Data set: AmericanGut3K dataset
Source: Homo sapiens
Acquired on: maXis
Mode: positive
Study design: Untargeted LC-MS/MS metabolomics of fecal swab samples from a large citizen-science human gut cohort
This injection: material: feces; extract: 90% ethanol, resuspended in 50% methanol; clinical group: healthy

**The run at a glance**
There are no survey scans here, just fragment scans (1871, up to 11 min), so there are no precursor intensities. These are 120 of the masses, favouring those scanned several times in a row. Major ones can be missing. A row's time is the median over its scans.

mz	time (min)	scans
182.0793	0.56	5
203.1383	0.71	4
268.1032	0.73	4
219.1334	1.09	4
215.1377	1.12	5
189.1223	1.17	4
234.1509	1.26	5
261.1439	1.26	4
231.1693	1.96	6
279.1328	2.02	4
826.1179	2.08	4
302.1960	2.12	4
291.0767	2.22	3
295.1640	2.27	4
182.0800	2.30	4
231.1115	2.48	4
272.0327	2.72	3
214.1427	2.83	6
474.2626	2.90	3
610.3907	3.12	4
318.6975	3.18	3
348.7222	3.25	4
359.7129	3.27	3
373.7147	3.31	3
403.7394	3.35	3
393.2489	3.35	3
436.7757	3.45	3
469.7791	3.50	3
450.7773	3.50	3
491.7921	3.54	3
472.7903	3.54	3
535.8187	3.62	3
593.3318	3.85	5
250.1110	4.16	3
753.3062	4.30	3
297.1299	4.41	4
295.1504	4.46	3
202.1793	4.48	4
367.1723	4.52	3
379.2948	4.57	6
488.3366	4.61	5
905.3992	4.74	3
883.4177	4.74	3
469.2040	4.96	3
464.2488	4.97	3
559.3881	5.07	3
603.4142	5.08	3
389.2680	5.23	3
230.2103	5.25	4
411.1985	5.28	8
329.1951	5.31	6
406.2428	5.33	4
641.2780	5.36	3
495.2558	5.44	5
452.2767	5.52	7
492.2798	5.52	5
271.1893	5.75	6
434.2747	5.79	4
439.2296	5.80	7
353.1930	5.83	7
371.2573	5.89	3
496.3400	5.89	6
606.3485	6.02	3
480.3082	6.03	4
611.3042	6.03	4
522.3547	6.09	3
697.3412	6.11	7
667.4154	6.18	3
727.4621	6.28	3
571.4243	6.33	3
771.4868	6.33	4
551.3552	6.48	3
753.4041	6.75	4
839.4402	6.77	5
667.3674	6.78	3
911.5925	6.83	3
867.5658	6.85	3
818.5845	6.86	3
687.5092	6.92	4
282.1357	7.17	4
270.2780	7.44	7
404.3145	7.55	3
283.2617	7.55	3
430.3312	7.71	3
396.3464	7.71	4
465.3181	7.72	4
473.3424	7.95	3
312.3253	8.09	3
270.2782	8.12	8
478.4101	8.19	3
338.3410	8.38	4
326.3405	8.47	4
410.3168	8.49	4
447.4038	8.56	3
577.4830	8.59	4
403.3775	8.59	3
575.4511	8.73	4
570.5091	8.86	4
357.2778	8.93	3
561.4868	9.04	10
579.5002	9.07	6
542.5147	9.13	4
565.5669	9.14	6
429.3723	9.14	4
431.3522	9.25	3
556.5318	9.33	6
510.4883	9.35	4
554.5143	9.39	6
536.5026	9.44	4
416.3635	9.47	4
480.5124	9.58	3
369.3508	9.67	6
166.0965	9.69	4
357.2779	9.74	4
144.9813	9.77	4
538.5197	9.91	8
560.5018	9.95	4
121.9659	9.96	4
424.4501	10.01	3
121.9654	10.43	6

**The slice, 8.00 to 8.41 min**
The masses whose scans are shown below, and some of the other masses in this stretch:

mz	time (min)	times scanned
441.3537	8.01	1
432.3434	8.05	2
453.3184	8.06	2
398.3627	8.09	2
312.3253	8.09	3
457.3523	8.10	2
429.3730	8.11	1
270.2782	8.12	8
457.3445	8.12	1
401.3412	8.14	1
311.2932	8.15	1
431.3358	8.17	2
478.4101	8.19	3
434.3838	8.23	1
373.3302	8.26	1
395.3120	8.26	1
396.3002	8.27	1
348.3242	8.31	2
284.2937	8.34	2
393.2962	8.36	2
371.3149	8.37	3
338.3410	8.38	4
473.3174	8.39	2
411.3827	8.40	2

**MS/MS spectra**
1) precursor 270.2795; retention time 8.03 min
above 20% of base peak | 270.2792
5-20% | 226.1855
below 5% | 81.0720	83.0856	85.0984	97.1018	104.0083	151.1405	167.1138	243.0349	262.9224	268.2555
Composition C17H36NO+; not identified further. A better scan would help confirm this.

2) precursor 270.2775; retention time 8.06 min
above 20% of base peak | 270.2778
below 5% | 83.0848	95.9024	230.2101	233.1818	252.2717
Best ion formula, uncertain: C17H36NO+.

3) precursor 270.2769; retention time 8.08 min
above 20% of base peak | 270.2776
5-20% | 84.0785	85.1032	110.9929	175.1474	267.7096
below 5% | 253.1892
Composition C17H36NO+; not identified further. A better scan would help confirm this.

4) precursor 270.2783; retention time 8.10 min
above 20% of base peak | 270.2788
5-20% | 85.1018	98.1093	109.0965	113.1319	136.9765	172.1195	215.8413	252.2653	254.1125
Fragment formulas: 113.1319 C8H17+, 85.1018 C6H13+. Best ion formula, uncertain: C17H36NO+.

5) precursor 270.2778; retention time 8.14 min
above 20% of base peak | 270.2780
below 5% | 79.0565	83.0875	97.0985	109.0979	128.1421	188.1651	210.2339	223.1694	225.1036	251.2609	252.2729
Composition C17H36NO+; not identified further. A better scan would help confirm this.

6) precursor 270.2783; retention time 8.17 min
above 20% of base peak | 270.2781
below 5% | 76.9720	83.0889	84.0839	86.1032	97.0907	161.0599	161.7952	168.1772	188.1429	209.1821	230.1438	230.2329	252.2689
Composition C17H36NO+; not identified further. A better scan would help confirm this.

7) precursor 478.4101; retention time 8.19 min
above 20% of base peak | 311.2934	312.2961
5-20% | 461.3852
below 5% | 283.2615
Composition C26H56NO6+; not identified further. Much of the strong signal is not assigned to this ion.

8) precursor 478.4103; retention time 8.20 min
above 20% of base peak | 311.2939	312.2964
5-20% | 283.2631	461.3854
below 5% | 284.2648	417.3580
Composition C26H56NO6+; not identified further. Much of the strong signal is not assigned to this ion.

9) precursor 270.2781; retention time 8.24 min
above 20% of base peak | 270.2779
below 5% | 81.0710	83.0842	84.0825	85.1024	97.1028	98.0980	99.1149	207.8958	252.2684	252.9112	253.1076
C17H36NO+; most likely C17H35NO as [M+H]+. No structure assigned. (p = 0.91)

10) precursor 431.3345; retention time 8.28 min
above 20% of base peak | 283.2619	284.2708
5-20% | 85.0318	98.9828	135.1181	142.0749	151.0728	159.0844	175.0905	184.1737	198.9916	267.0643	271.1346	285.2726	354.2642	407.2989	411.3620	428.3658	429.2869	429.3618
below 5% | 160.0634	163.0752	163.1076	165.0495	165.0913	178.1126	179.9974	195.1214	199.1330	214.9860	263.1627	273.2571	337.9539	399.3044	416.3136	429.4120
Best ion formula, uncertain: C24H47O6+. A better scan would help confirm this. (p = 0.80)

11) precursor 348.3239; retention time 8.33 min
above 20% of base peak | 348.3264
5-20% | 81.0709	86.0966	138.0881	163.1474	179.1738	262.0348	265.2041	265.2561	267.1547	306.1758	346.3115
Best ion formula, uncertain: C23H42NO+. A better scan would help confirm this.

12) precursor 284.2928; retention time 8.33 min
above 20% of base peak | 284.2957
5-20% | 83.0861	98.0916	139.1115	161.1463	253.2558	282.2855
Composition C18H38NO+; not identified further. A better scan would help confirm this.

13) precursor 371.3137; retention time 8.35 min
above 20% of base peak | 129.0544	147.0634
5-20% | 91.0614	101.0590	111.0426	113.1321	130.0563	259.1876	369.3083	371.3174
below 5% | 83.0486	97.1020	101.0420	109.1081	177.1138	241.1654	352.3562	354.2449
Assigned product ions: 259.1876 C14H27O4+, 147.0634 C6H11O4+, 129.0544 C6H9O3+, 113.1321 C8H17+, 111.0426 C6H7O2+, 101.0590 C5H9O2+. [M+H]+ of C22H42O4; best candidate, uncertain: Di(2-ethylhexyl) adipate, CCCCC(CC)COC(=O)CCCCC(=O)OCC(CC)CCCC. (p = 0.69).
Candidates for C22H42O4 [M+H]+, with the chance of each:
- Di(2-ethylhexyl) adipate, CCCCC(CC)COC(=O)CCCCC(=O)OCC(CC)CCCC: 0.69
- bis(2,2,4-trimethylpentyl) hexanedioate, CC(C)CC(C)(C)COC(=O)CCCCC(=O)OCC(C)(C)CC(C)C: 0.05
- Dioctyl adipate, CCCCCCCCOC(=O)CCCCC(=O)OCCCCCCCC: 0.04
- none of these: 0.22

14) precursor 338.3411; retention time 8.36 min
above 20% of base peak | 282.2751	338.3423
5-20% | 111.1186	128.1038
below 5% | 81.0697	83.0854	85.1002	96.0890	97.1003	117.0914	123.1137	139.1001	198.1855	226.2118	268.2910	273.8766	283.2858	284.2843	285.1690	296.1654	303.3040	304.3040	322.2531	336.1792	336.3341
Composition C22H44NO+; not identified further. A better scan would help confirm this.

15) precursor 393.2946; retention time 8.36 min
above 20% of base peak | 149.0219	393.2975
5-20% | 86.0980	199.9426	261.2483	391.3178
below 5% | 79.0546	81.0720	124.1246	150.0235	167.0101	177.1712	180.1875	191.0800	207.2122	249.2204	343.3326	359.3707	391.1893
Elutes with scan 13, and the two masses fit one molecule, C22H42O4, as [M+H]+ there and [M+Na]+ here. From this scan alone: Small ions: 86.0980 C5H12N+, 79.0546 C6H7+. Possible markers: 86.0980 (leucine or isoleucine immonium).

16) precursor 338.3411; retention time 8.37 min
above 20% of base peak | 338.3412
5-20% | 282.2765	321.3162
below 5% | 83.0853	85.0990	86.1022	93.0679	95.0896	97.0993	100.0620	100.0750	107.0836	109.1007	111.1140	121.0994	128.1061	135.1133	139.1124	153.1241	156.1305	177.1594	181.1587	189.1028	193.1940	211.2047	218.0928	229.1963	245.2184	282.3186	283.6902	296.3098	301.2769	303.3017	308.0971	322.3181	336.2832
A weak lead: FA 22:1 amide, C22H43NO, [M+H]+. (p = 0.56)

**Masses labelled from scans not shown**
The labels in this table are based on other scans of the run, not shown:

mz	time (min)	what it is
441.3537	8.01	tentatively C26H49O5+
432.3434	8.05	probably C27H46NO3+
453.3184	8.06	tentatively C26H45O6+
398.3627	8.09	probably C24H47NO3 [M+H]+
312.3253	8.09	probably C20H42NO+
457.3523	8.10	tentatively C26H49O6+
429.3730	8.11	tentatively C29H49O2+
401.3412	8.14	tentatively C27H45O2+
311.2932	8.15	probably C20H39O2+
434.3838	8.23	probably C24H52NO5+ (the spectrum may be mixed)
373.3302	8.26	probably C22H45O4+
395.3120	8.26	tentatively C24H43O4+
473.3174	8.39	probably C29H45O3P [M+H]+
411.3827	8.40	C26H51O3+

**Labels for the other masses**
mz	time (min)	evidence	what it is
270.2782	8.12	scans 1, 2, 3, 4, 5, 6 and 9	probably C17H35NO [M+H]+
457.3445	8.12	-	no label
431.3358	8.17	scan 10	tentatively C24H47O6+
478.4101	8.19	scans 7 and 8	probably C26H56NO6+ (the spectrum may be mixed)
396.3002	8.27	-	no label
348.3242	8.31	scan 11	tentatively C23H42NO+
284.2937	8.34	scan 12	probably C18H38NO+
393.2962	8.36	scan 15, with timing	probably [M+Na]+ of the molecule that gives 371.3149 (tentatively Di(2-ethylhexyl) adipate), usually a lab contaminant
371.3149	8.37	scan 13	tentatively Di(2-ethylhexyl) adipate, C22H42O4 [M+H]+, usually a lab contaminant
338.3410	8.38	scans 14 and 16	tentatively FA 22:1 amide, C22H43NO [M+H]+, usually a lab contaminant

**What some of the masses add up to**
- At 8.37 min, 2 masses probably come from one molecule, tentatively Di(2-ethylhexyl) adipate (C22H42O4), usually a lab contaminant: 371.3149 [M+H]+ and 393.2962 [M+Na]+.